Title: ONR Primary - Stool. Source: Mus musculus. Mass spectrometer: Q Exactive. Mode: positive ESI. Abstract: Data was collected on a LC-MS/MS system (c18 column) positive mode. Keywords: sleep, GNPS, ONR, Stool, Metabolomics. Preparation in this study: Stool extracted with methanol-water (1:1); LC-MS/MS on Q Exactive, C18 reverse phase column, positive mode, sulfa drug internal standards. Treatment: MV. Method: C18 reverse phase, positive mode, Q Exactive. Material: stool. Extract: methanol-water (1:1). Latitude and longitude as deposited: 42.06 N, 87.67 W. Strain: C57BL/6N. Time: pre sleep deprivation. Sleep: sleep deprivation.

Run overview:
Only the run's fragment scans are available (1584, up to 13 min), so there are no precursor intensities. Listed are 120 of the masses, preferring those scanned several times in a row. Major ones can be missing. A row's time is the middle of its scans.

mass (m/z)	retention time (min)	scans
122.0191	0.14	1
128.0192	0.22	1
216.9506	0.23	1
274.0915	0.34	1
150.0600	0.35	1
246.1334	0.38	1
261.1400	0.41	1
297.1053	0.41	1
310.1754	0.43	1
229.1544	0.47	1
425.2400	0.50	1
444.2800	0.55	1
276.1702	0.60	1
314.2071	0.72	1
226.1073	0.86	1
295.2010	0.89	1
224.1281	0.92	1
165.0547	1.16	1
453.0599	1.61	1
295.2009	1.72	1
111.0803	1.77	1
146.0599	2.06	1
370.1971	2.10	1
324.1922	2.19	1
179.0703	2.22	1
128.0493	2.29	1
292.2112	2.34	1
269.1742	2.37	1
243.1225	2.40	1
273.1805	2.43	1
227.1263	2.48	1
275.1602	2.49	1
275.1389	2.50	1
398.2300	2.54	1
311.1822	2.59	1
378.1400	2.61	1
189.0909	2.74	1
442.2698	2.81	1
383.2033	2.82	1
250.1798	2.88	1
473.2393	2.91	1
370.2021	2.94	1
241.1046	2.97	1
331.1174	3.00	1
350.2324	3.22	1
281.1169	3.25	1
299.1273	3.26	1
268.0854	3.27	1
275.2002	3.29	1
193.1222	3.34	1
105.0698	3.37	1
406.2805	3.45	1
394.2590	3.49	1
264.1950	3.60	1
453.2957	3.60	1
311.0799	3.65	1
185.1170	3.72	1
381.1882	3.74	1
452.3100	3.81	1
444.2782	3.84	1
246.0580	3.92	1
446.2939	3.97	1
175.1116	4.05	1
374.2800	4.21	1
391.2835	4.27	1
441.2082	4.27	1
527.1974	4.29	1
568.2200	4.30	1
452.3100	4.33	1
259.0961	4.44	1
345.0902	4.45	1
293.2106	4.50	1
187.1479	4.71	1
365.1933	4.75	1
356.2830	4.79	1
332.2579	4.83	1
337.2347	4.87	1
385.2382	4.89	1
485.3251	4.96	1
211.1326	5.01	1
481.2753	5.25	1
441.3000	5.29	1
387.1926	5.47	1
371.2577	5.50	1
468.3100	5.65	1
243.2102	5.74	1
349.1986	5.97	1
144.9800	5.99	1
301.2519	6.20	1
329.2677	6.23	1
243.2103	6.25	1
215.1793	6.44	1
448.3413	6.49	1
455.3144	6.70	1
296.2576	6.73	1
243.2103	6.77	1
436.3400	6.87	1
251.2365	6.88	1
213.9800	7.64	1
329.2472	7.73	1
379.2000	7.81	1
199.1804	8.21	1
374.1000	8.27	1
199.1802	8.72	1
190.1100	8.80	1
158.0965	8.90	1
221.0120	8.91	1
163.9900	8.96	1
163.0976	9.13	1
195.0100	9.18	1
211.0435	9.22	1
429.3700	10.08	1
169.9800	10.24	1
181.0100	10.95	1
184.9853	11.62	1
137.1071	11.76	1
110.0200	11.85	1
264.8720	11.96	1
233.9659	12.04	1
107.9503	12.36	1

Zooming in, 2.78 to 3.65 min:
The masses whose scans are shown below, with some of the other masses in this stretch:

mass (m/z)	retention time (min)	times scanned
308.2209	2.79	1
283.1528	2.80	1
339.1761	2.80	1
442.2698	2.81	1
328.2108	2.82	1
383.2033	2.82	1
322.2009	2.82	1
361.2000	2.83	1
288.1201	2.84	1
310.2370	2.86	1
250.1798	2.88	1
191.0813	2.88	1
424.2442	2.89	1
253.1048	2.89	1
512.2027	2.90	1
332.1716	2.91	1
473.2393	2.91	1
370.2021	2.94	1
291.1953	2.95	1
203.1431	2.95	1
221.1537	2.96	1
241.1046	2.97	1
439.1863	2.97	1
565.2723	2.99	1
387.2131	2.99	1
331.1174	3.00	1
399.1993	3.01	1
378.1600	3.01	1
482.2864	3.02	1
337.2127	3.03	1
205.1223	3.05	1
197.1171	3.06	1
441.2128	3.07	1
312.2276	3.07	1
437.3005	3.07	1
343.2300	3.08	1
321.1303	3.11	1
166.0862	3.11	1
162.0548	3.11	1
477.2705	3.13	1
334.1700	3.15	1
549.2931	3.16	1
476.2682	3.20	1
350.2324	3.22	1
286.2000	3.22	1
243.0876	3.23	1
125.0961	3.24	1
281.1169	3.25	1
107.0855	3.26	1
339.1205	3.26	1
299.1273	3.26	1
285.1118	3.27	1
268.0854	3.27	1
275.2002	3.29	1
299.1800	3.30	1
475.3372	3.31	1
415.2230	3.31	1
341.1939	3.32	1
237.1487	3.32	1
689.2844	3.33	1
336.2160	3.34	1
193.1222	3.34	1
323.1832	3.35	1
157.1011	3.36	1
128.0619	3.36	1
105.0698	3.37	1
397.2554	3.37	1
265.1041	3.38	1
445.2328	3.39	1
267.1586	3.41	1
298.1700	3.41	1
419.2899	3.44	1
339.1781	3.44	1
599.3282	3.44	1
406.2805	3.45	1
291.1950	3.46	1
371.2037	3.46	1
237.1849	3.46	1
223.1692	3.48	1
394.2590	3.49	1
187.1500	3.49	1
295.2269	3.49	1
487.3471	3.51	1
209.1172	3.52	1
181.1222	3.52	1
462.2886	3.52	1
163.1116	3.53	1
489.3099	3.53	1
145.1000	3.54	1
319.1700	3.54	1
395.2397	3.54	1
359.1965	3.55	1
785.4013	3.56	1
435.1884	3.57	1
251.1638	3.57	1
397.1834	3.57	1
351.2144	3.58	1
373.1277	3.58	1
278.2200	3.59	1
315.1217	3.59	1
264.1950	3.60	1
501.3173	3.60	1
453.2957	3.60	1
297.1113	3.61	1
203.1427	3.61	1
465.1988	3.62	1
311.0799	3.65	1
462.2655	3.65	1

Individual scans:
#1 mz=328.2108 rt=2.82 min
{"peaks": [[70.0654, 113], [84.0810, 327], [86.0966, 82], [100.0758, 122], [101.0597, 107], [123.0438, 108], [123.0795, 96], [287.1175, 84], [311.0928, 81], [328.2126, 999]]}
Tentative composition C17H30NO5+. A better scan would help confirm this.
Peaks:
- 70.0654 C4H8N+
- 84.0810 C5H10N+
- 86.0966 C5H12N+
- 100.0758 C5H10NO+
- 101.0597 C5H9O2+
- 123.0438 C7H7O2+
- 123.0795 C8H11O+
- 328.2126 precursor

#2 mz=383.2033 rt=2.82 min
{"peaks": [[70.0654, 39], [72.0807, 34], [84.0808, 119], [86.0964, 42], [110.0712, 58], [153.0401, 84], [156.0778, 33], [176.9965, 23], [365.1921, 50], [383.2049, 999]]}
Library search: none. Ranked ion formulas (unconfirmed): C16H27N6O5+ 0.53. If right, neutral C16H26N6O5, [M+H]+. Under C16H27N6O5+: assigned product ions: 365.1921 C16H25N6O4+, 153.0401 C5H5N4O2+, 110.0712 C5H8N3+, 86.0964 C5H12N+, 84.0808 C5H10N+, 72.0807 C4H10N+, 70.0654 C4H8N+. Precursor loses H2O to 365.1921.

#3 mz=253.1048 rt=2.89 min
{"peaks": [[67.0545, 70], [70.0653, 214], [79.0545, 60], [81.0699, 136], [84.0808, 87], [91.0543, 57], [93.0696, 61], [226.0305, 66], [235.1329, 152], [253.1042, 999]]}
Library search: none. No formula scored well. By mass alone: 93.0696 C7H9+, 91.0543 C7H7+, 84.0808 C5H10N+, 81.0699 C6H9+, 79.0545 C6H7+, 70.0653 C4H8N+, 67.0545 C5H7+. Often a marker: 91.0543 (benzyl or tropylium), 84.0808 (lysine or pipecolate immonium), 70.0653 (proline immonium); isomers are possible.

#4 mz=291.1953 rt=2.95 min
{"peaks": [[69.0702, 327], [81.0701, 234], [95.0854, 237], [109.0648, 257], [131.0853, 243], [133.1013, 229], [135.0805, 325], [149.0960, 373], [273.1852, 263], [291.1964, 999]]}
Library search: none. No formula scored well. Precursor loses H2O to 273.1852. By mass alone: 149.0960 C10H13O+, 135.0805 C9H11O+, 133.1013 C10H13+, 131.0853 C10H11+, 109.0648 C7H9O+, 95.0854 C7H11+, 81.0701 C6H9+, 69.0702 C5H9+.

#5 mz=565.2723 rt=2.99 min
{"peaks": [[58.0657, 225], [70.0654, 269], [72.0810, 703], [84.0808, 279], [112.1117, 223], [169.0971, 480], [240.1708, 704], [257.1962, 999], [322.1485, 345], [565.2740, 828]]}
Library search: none. Ranked ion formulas (unconfirmed): C23H41N4O12+ 0.22. By mass alone: 169.0971 C8H13N2O2+, 112.1117 C7H14N+, 84.0808 C5H10N+, 72.0810 C4H10N+, 70.0654 C4H8N+, 58.0657 C3H8N+. Often a marker: 84.0808 (lysine or pipecolate immonium), 70.0654 (proline immonium); isomers are possible.

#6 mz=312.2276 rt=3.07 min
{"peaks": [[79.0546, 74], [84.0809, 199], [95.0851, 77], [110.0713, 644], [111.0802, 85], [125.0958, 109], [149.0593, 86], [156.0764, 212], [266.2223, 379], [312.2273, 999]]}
C16H30N3O3+; most likely C16H29N3O3 as [M+H]+. No structure assigned. Class: Carboxylic acids and derivatives.
Ranked candidates for C16H29N3O3 [M+H]+:
- O=C(O)C(Cc1cnc[nH]1)NCCCCCCCCCCO (in silico), p=5%
- CCCCCCCCCC(O)NC(Cc1cnc[nH]1)C(=O)O (in silico), p=4%
- CC(CCCCCCCCO)NC(Cc1cnc[nH]1)C(=O)O (in silico), p=3%
- something else, p=88%
Peaks:
- 79.0546 C6H7+
- 84.0809 C5H10N+
- 95.0851 C7H11+
- 110.0713 C5H8N3+
- 111.0802 C7H11O+
- 125.0958 C8H13O+
- 149.0593 C9H9O2+
- 156.0764 C6H10N3O2+
- 266.2223 C15H28N3O+ (CH2O2 lost)
- 312.2273 precursor

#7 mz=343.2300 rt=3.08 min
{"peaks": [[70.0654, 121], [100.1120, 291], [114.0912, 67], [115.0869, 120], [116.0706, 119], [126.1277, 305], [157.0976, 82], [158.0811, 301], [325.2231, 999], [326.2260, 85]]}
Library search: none. No formula scored well. By mass alone: 126.1277 C8H16N+, 116.0706 C5H10NO2+, 115.0869 C5H11N2O+, 114.0912 C6H12NO+, 100.1120 C6H14N+, 70.0654 C4H8N+.

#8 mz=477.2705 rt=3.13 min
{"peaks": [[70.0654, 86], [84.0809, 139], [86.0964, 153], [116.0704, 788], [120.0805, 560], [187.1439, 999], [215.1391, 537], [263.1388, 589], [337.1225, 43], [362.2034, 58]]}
C24H37N4O6+; most likely C24H36N4O6 as [M+H]+. No structure assigned. Class: Polypeptides.
Ranked candidates for C24H36N4O6 [M+H]+:
- CCC(C)C(NC(=O)C(N)C(C)O)C(=O)NC(Cc1ccccc1)C(=O)N1CCCC1C(=O)O (in silico), p=19%
- CC(C)CC(NC(=O)C(N)C(C)O)C(=O)NC(Cc1ccccc1)C(=O)N1CCCC1C(=O)O (in silico), p=3%
- something else, p=78%
Peaks:
- 70.0654 C4H8N+
- 84.0809 C5H10N+
- 86.0964 C5H12N+
- 116.0704 C5H10NO2+
- 120.0805 C8H10N+
- 187.1439 C9H19N2O2+
- 215.1391 C10H19N2O3+
- 263.1388 C14H19N2O3+

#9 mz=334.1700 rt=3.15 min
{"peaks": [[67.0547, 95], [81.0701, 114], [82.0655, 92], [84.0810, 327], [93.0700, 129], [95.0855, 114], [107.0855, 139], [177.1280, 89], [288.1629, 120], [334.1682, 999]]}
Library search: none. No formula scored well. By mass alone: 107.0855 C8H11+, 95.0855 C7H11+, 93.0700 C7H9+, 84.0810 C5H10N+, 82.0655 C5H8N+, 81.0701 C6H9+, 67.0547 C5H7+. Often a marker: 84.0810 (lysine or pipecolate immonium); isomers are possible.

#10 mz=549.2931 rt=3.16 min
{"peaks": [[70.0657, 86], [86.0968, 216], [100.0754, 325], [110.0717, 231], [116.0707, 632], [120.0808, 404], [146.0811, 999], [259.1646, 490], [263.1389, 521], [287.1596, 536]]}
The ion is C27H41N4O8+. Class: Carboxylic acids and derivatives.
Peaks:
- 70.0657 C4H8N+
- 86.0968 C5H12N+
- 100.0754 C5H10NO+
- 110.0717 C5H8N3+
- 116.0707 C5H10NO2+
- 120.0808 C8H10N+
- 146.0811 C6H12NO3+
- 259.1646 C12H23N2O4+
- 263.1389 C14H19N2O3+
- 287.1596 C13H23N2O5+

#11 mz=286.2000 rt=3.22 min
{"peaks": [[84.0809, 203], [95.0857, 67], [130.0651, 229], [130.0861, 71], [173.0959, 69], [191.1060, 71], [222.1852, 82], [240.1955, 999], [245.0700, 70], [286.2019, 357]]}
The ion is C15H28NO4+. Class: Carboxylic acids and derivatives.
Peaks:
- 84.0809 C5H10N+
- 95.0857 C7H11+
- 130.0651 C9H8N+
- 130.0861 C6H12NO2+
- 173.0959 C12H13O+
- 191.1060 C12H15O2+
- 222.1852 C14H24NO+ (CH2O2 + H2O lost)
- 240.1955 C14H26NO2+ (CH2O2 lost)
- 286.2019 precursor

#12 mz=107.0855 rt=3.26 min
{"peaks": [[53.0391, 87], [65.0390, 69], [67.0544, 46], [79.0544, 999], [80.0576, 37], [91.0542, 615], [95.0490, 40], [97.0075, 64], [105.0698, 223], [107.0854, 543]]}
The ion is C8H11+. May be an in-source fragment.
Peaks:
- 53.0391 C4H5+ (C4H6 lost)
- 65.0390 C5H5+ (C3H6 lost)
- 67.0544 C5H7+ (C3H4 lost)
- 79.0544 C6H7+ (C2H4 lost)
- 91.0542 C7H7+ (CH4 lost)
- 107.0854 precursor

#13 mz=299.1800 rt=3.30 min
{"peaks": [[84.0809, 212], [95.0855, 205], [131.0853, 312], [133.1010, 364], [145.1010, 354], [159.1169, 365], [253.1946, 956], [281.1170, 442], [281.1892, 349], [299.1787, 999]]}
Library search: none. No formula scored well. By mass alone: 133.1010 C10H13+, 95.0855 C7H11+, 84.0809 C5H10N+. Often a marker: 84.0809 (lysine or pipecolate immonium); isomers are possible.

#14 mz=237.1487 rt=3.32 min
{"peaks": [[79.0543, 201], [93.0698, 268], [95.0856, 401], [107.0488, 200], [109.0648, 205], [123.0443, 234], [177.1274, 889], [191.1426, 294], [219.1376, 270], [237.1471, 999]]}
Level 3: related to the [M+H]+ ion of 3a-hydroxy-3,5a,9-trimethyl-2H,3H,3aH,4H,5H,5aH,6H,7H,8H,9bH-naphtho[1,2-b]furan-2-one, CC1=C2C3OC(=O)C(C)C3(O)CCC2(C)CCC1, with -CH2 (-14.0157 Da). That gives C14H20O3 ([M+H]+). The formula is firmer than the structure.
Peaks:
- 79.0543 C6H7+
- 93.0698 C7H9+
- 95.0856 C7H11+
- 107.0488 C7H7O+
- 109.0648 C7H9O+
- 177.1274 C12H17O+ (C2H4O2 lost)
- 191.1426 C13H19O+ (CH2O2 lost)
- 219.1376 C14H19O2+ (H2O lost)
- 237.1471 precursor

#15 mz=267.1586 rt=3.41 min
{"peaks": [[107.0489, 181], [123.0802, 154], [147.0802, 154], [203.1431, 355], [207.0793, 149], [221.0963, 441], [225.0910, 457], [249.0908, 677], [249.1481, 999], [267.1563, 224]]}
C15H23O4+; most likely C15H22O4 as [M+H]+. No structure assigned.
Peaks:
- 107.0489 C7H7O+
- 123.0802 C8H11O+
- 147.0802 C10H11O+
- 203.1431 C14H19O+ (CH2O2 + H2O lost)
- 249.1481 C15H21O3+ (H2O lost)
- 267.1563 precursor

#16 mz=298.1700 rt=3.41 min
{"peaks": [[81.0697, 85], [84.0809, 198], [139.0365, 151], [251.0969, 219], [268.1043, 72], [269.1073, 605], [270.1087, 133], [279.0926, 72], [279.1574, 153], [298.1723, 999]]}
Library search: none. No formula scored well. By mass alone: 84.0809 C5H10N+, 81.0697 C6H9+. Often a marker: 84.0809 (lysine or pipecolate immonium); isomers are possible.

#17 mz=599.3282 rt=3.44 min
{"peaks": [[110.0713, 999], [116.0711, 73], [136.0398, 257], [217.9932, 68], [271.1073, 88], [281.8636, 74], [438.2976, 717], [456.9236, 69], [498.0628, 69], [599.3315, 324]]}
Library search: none. No formula scored well. By mass alone: 116.0711 C5H10NO2+, 110.0713 C5H8N3+. Often a marker: 110.0713 (histidine immonium); isomers are possible.

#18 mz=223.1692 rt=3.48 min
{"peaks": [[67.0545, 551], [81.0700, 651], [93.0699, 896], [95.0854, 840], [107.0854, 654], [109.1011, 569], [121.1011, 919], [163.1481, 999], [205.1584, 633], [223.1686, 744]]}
The ion is C14H23O2+.
Peaks:
- 67.0545 C5H7+
- 81.0700 C6H9+
- 93.0699 C7H9+
- 95.0854 C7H11+
- 107.0854 C8H11+
- 109.1011 C8H13+
- 121.1011 C9H13+
- 163.1481 C12H19+ (C2H4O2 lost)
- 205.1584 C14H21O+ (H2O lost)
- 223.1686 precursor

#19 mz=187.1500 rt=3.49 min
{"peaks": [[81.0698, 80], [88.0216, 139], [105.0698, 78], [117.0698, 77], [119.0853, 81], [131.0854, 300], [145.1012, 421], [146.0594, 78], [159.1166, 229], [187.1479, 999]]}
The ion is C14H19+.
Peaks:
- 81.0698 C6H9+
- 105.0698 C8H9+ (C6H10 lost)
- 117.0698 C9H9+ (C5H10 lost)
- 119.0853 C9H11+ (C5H8 lost)
- 131.0854 C10H11+ (C4H8 lost)
- 145.1012 C11H13+ (C3H6 lost)
- 159.1166 C12H15+ (C2H4 lost)
- 187.1479 precursor

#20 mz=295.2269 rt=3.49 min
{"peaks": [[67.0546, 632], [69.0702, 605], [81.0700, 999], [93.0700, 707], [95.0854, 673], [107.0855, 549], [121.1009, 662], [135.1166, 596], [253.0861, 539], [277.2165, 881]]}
The ion is C18H31O3+.
Peaks:
- 67.0546 C5H7+
- 69.0702 C5H9+
- 81.0700 C6H9+
- 93.0700 C7H9+
- 95.0854 C7H11+
- 107.0855 C8H11+
- 121.1009 C9H13+
- 135.1166 C10H15+
- 277.2165 C18H29O2+ (H2O lost)

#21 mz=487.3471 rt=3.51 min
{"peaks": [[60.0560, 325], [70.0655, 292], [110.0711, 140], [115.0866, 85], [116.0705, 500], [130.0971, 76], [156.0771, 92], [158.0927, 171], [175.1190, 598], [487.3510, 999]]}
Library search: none. No formula scored well. By mass alone: 130.0971 C5H12N3O+, 116.0705 C5H10NO2+, 115.0866 C5H11N2O+, 110.0711 C5H8N3+, 70.0655 C4H8N+. Often a marker: 110.0711 (histidine immonium), 70.0655 (proline immonium); isomers are possible.

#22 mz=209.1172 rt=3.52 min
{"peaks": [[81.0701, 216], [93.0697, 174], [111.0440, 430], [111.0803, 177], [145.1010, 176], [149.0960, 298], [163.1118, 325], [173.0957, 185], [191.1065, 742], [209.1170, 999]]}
The ion is C12H17O3+.
Peaks:
- 81.0701 C6H9+
- 93.0697 C7H9+
- 111.0440 C6H7O2+ (C6H10O lost)
- 111.0803 C7H11O+ (C5H6O2 lost)
- 145.1010 C11H13+ (CH2O2 + H2O lost)
- 149.0960 C10H13O+ (C2H4O2 lost)
- 163.1118 C11H15O+ (CH2O2 lost)
- 173.0957 C12H13O+ (2 H2O lost)
- 191.1065 C12H15O2+ (H2O lost)
- 209.1170 precursor

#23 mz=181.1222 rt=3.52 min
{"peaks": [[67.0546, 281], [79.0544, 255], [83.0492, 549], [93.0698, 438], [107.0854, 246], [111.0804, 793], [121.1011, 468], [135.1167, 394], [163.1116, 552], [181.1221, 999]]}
The ion is C11H17O2+.
Peaks:
- 67.0546 C5H7+
- 79.0544 C6H7+
- 83.0492 C5H7O+ (C6H10O lost)
- 93.0698 C7H9+ (C4H8O2 lost)
- 107.0854 C8H11+ (C3H6O2 lost)
- 111.0804 C7H11O+ (C4H6O lost)
- 121.1011 C9H13+ (C2H4O2 lost)
- 135.1167 C10H15+ (CH2O2 lost)
- 163.1116 C11H15O+ (H2O lost)
- 181.1221 precursor

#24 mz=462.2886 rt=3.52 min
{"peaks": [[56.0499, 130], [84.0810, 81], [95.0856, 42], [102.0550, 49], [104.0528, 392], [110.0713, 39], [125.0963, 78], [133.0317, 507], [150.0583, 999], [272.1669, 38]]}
Tentative composition C23H44NO6S+.
Peaks:
- 56.0499 C3H6N+
- 84.0810 C5H10N+
- 95.0856 C7H11+
- 102.0550 C4H8NO2+
- 104.0528 C4H10NS+
- 125.0963 C8H13O+
- 133.0317 C5H9O2S+
- 150.0583 C5H12NO2S+

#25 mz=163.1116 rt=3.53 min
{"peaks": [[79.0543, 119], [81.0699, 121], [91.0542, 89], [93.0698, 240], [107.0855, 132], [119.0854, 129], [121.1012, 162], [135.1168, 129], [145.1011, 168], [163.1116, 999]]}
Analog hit: Dihydrojasmonic Acid | CCCCCC1C(=O)CCC1CC(=O)O | [M+H-2H2O]+ | delta -14.0157 | -CH2. That gives C11H15O+. The link is tentative.
Peaks:
- 79.0543 C6H7+ (C5H8O lost)
- 81.0699 C6H9+ (C5H6O lost)
- 91.0542 C7H7+ (C4H8O lost)
- 93.0698 C7H9+ (C4H6O lost)
- 107.0855 C8H11+ (C3H4O lost)
- 119.0854 C9H11+ (C2H4O lost)
- 121.1012 C9H13+ (C2H2O lost)
- 135.1168 C10H15+ (CO lost)
- 145.1011 C11H13+ (H2O lost)
- 163.1116 precursor

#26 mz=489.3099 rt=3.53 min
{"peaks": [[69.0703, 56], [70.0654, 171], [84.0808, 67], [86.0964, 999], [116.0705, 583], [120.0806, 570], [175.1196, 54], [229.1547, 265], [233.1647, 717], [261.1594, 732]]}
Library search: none. Ranked ion formulas (unconfirmed): C31H41N2O3+ 0.67. If right, neutral C31H40N2O3, [M+H]+. Under C31H41N2O3+: assigned ions: 261.1594 C15H21N2O2+, 233.1647 C14H21N2O+, 229.1547 C11H21N2O3+, 120.0806 C8H10N+, 116.0705 C5H10NO2+, 86.0964 C5H12N+, 84.0808 C5H10N+, 70.0654 C4H8N+, 69.0703 C5H9+.

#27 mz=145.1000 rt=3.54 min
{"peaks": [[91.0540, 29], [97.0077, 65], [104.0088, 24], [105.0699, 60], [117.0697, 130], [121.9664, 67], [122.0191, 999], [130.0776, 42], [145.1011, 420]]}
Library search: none. No formula scored well. Precursor loses C2H4 to 117.0697. By mass alone: 117.0697 C9H9+, 105.0699 C8H9+.

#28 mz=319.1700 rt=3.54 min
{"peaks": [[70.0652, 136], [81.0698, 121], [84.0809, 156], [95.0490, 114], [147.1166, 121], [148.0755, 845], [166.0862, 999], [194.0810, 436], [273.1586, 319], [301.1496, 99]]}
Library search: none. No formula scored well. By mass alone: 147.1166 C11H15+, 95.0490 C6H7O+, 84.0809 C5H10N+, 81.0698 C6H9+, 70.0652 C4H8N+. Often a marker: 84.0809 (lysine or pipecolate immonium); isomers are possible.

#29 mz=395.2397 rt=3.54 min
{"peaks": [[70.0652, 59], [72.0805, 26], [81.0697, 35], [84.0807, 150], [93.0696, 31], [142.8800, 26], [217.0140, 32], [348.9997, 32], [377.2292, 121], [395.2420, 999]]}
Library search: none. Ranked ion formulas (unconfirmed): C17H35N2O8+ 0.14. Precursor loses H2O to 377.2292. By mass alone: 93.0696 C7H9+, 84.0807 C5H10N+, 81.0697 C6H9+, 72.0805 C4H10N+, 70.0652 C4H8N+. Often a marker: 84.0807 (lysine or pipecolate immonium), 70.0652 (proline immonium); isomers are possible.

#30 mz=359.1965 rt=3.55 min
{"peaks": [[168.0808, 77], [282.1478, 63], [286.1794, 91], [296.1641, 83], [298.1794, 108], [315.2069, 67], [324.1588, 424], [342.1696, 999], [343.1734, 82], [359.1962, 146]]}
C20H27N2O4+; most likely C20H26N2O4 as [M+H]+. No structure assigned.
Ranked candidates for C20H26N2O4 [M+H]+:
- O=C(O)CCCCCCCC1NC(C(=O)O)Cc2c1[nH]c1ccccc21 (in silico), p=17%
- something else, p=83%
Peaks:
- 168.0808 C12H10N+
- 282.1478 C18H20NO2+ (C2H7NO2 lost)
- 286.1794 C18H24NO2+ (C2H3NO2 lost)
- 296.1641 C19H22NO2+ (CH5NO2 lost)
- 298.1794 C19H24NO2+ (CH3NO2 lost)
- 315.2069 C19H27N2O2+ (CO2 lost)
- 324.1588 C20H22NO3+ (H2O + NH3 lost)
- 342.1696 C20H24NO4+ (NH3 lost)
- 359.1962 precursor

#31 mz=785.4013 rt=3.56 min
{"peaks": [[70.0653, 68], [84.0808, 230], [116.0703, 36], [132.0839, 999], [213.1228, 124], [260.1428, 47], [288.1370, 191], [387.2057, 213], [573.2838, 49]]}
C38H57N8O8S+; most likely C38H56N8O8S as [M+H]+. No structure assigned.
Ranked candidates for C38H56N8O8S [M+H]+:
- CSCCC(C(=O)NC(CCC(N)=O)C(=O)NC(C(=O)NC(Cc1c[nH]c2ccccc12)C(=O)N1CCCC1C(=O)N1CCCC1C(=O)O)C(C)C)N(C)C (in silico), p=10%
- something else, p=90%
Peaks:
- 70.0653 C4H8N+
- 84.0808 C5H10N+
- 132.0839 C6H14NS+
- 213.1228 C10H17N2O3+

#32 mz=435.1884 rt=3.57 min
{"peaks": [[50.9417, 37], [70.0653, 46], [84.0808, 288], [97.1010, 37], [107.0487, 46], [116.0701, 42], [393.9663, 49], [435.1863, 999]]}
Tentative composition C23H28N2NaO5+. A better scan would help confirm this.
Ranked candidates for C23H28N2O5 [M+Na]+:
- CCOc1cccc(C(O)=C2C(=O)C(=O)N(CCCN(C)C)C2c2ccc(C)o2)c1, p=11%
- CCCOc1ccc(C(O)=C2C(=O)C(=O)N(CCCN(C)C)C2c2ccco2)cc1, p=4%
- CC(C)Oc1ccc(C(O)=C2C(=O)C(=O)N(CCCN(C)C)C2c2ccco2)cc1, p=4%
- something else, p=81%
Peaks:
- 70.0653 C4H8N+
- 84.0808 C5H10N+
- 97.1010 C7H13+
- 107.0487 C7H7O+
- 116.0701 C5H10NO2+
- 435.1863 precursor

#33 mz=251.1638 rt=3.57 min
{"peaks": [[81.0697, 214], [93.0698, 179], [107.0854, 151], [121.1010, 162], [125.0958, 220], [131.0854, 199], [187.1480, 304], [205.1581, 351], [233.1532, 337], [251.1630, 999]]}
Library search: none. No formula scored well. Precursor loses H2O to 233.1532, CH2O2 to 205.1581, CH2O2 + H2O to 187.1480. By mass alone: 131.0854 C10H11+, 125.0958 C8H13O+, 121.1010 C9H13+, 107.0854 C8H11+, 93.0698 C7H9+, 81.0697 C6H9+.

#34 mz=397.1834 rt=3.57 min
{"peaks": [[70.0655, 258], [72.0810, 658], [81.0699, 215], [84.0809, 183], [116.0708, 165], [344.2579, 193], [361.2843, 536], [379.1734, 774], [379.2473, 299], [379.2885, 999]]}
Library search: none. No formula scored well. Precursor loses H2O to 379.1734. By mass alone: 116.0708 C5H10NO2+, 84.0809 C5H10N+, 81.0699 C6H9+, 72.0810 C4H10N+, 70.0655 C4H8N+. Often a marker: 84.0809 (lysine or pipecolate immonium), 70.0655 (proline immonium); isomers are possible.

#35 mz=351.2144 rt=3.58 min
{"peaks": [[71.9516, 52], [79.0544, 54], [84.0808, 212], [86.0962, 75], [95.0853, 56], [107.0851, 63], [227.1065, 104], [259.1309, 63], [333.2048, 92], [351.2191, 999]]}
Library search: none. No formula scored well. Precursor loses H2O to 333.2048. By mass alone: 107.0851 C8H11+, 95.0853 C7H11+, 86.0962 C5H12N+, 84.0808 C5H10N+, 79.0544 C6H7+. Often a marker: 86.0962 (leucine or isoleucine immonium), 84.0808 (lysine or pipecolate immonium); isomers are possible.

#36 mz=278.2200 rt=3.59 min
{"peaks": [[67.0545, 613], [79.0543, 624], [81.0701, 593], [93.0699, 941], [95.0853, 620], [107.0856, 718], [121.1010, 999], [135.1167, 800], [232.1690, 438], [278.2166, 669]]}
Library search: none. No formula scored well. By mass alone: 95.0853 C7H11+, 81.0701 C6H9+, 67.0545 C5H7+.

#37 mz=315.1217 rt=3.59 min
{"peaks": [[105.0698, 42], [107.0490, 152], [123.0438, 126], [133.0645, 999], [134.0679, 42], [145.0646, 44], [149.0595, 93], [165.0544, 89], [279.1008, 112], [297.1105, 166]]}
C18H19O5+; most likely C18H18O5 as [M+H]+. No structure assigned. Class: Furanoid lignans.
Ranked candidates for C18H18O5 [M+H]+:
- 5-Hydroxyenterolactone, O=C1OCC(Cc2cccc(O)c2)C1Cc1cc(O)cc(O)c1, p=26%
- 4'-Hydroxyenterolactone, O=C1OCC(Cc2ccc(O)c(O)c2)C1Cc1cccc(O)c1, p=10%
- 4-Hydroxyenterolactone, O=C1OCC(Cc2cccc(O)c2)C1Cc1ccc(O)c(O)c1, p=8%
- 6'-Hydroxyenterolactone, O=C1OCC(Cc2cc(O)ccc2O)C1Cc1cccc(O)c1, p=4%
- 6-Hydroxyenterolactone, O=C1OCC(Cc2cccc(O)c2)C1Cc1cc(O)ccc1O, p=4%
- something else, p=48%
Peaks:
- 105.0698 C8H9+
- 107.0490 C7H7O+
- 123.0438 C7H7O2+
- 133.0645 C9H9O+
- 145.0646 C10H9O+
- 149.0595 C9H9O2+
- 165.0544 C9H9O3+
- 279.1008 C18H15O3+ (2 H2O lost)

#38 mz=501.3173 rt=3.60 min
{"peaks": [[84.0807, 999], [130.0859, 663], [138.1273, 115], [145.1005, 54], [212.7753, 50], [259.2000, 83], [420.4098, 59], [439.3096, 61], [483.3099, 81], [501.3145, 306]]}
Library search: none. No formula scored well. By mass alone: 145.1005 C11H13+, 138.1273 C9H16N+, 130.0859 C6H12NO2+, 84.0807 C5H10N+. Often a marker: 84.0807 (lysine or pipecolate immonium); isomers are possible.

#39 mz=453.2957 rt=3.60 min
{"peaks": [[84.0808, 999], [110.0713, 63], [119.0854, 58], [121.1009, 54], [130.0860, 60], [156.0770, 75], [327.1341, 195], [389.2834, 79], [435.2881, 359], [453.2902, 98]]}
Tentative composition C24H41N2O6+. A better scan would help confirm this.
Peaks:
- 84.0808 C5H10N+
- 119.0854 C9H11+
- 121.1009 C9H13+
- 130.0860 C6H12NO2+
- 453.2902 precursor

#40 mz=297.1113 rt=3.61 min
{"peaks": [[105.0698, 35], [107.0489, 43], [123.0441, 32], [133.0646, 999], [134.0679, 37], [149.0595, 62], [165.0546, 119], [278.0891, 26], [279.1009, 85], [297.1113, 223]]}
Comes out with scan 37, and the two masses fit one molecule, C18H18O5, as [M+H]+ there and [M+H-H2O]+ here. The ion is then C18H17O4+.
Peaks:
- 105.0698 C8H9+
- 107.0489 C7H7O+
- 123.0441 C7H7O2+
- 133.0646 C9H9O+
- 149.0595 C9H9O2+
- 165.0546 C9H9O3+
- 279.1009 C18H15O3+ (H2O lost)
- 297.1113 precursor

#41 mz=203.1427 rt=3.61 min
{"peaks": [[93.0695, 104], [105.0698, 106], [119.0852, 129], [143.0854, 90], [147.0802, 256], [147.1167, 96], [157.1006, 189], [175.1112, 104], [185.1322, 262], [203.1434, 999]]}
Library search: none. No formula scored well. Precursor loses H2O to 185.1322, C2H4 to 175.1112, C2H6O to 157.1006, C4H8 to 147.0802. By mass alone: 157.1006 C12H13+, 147.1167 C11H15+, 143.0854 C11H11+, 119.0852 C9H11+, 105.0698 C8H9+, 93.0695 C7H9+.

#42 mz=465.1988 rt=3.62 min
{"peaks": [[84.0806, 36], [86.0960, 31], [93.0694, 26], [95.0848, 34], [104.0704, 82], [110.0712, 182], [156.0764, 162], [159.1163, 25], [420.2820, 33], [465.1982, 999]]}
C24H30N2NaO6+; most likely C24H30N2O6 as [M+Na]+. No structure assigned. Class: Cinnamic acids and derivatives. Another ion of the same compound would help confirm this.
Peaks:
- 84.0806 C5H10N+
- 86.0960 C5H12N+
- 93.0694 C7H9+
- 95.0848 C7H11+
- 104.0704 C4H10NO2+
- 159.1163 C12H15+
- 465.1982 precursor

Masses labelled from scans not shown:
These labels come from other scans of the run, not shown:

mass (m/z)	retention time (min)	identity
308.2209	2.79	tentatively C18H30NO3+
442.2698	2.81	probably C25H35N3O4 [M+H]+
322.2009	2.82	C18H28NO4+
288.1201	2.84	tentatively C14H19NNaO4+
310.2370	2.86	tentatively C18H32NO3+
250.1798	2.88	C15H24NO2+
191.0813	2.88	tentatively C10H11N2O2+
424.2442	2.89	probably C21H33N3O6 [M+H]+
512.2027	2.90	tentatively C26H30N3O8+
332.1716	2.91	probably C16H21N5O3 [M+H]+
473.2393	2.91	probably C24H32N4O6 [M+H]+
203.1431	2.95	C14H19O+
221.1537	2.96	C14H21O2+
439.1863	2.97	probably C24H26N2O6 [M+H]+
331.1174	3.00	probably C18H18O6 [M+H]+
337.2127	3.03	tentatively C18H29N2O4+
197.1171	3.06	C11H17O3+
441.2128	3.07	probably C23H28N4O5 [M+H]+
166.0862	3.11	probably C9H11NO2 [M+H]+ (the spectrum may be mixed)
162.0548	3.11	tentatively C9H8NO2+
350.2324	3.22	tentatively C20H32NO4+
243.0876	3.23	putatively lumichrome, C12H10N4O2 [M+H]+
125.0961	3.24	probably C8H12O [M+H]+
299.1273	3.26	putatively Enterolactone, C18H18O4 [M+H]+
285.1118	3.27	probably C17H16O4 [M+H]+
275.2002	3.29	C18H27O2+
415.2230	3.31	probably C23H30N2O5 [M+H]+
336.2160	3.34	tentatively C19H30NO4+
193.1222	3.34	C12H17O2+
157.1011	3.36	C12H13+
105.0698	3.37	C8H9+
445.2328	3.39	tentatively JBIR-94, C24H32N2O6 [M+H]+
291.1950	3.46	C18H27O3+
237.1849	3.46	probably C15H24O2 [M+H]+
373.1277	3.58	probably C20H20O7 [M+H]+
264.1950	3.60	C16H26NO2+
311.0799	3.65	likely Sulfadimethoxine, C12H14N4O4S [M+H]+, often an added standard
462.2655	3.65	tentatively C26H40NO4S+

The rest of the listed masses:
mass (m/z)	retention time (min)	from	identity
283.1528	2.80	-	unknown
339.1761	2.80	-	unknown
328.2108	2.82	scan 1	tentatively C17H30NO5+
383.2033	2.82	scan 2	unknown
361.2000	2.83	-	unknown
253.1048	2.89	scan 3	unknown
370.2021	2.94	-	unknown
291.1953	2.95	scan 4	unknown
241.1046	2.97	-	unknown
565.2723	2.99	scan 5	unknown
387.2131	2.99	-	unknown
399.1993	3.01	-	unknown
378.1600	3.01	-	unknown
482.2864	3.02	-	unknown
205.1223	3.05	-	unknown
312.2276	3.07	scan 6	probably C16H29N3O3 [M+H]+
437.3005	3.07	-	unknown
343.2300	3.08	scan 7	unknown
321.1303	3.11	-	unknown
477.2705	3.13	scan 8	probably C24H36N4O6 [M+H]+
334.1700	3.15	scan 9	unknown
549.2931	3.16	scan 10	C27H41N4O8+
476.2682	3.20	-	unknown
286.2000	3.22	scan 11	C15H28NO4+
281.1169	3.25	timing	probably [M+H-H2O]+ of the molecule that gives 299.1273 (putatively Enterolactone)
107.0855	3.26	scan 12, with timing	probably [M+H-H2O]+ of the molecule that gives 125.0961 (C8H12O)
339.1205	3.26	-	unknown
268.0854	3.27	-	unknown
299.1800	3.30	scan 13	unknown
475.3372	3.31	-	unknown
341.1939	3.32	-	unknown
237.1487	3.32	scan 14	probably C14H20O3 [M+H]+
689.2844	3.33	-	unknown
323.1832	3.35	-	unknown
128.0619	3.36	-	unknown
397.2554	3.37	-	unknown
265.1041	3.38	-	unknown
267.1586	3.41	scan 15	probably C15H22O4 [M+H]+
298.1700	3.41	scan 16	unknown
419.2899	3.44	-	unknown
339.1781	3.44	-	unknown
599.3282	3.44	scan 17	unknown
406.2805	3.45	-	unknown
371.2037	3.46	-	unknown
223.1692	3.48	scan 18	C14H23O2+
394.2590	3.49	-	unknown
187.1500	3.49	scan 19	C14H19+
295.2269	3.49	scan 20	C18H31O3+
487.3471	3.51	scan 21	unknown
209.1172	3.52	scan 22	C12H17O3+
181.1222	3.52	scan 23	C11H17O2+
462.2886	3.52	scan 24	tentatively C23H44NO6S+
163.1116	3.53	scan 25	C11H15O+
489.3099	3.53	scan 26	unknown
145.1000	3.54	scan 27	unknown
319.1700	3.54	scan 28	unknown
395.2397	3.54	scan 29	unknown
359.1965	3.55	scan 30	probably C20H26N2O4 [M+H]+
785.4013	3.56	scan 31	probably C38H56N8O8S [M+H]+
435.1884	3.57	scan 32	tentatively C23H28N2NaO5+
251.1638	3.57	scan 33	unknown
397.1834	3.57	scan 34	unknown
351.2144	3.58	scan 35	unknown
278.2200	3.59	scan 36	unknown
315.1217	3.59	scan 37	probably C18H18O5 [M+H]+
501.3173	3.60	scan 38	unknown
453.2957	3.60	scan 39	tentatively C24H41N2O6+
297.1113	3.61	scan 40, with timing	probably [M+H-H2O]+ of the molecule that gives 315.1217 (C18H18O5)
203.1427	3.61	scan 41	unknown
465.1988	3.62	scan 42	probably C24H30N2O6 [M+Na]+

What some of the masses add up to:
- At 3.24 min, 2 masses probably come from one molecule, C8H12O: 125.0961 [M+H]+ and 107.0855 [M+H-H2O]+.
- At 3.26 min, 2 masses probably come from one molecule, putatively Enterolactone (C18H18O4): 299.1273 [M+H]+ and 281.1169 [M+H-H2O]+.
- At 3.59 min, 2 masses probably come from one molecule, C18H18O5: 315.1217 [M+H]+ and 297.1113 [M+H-H2O]+.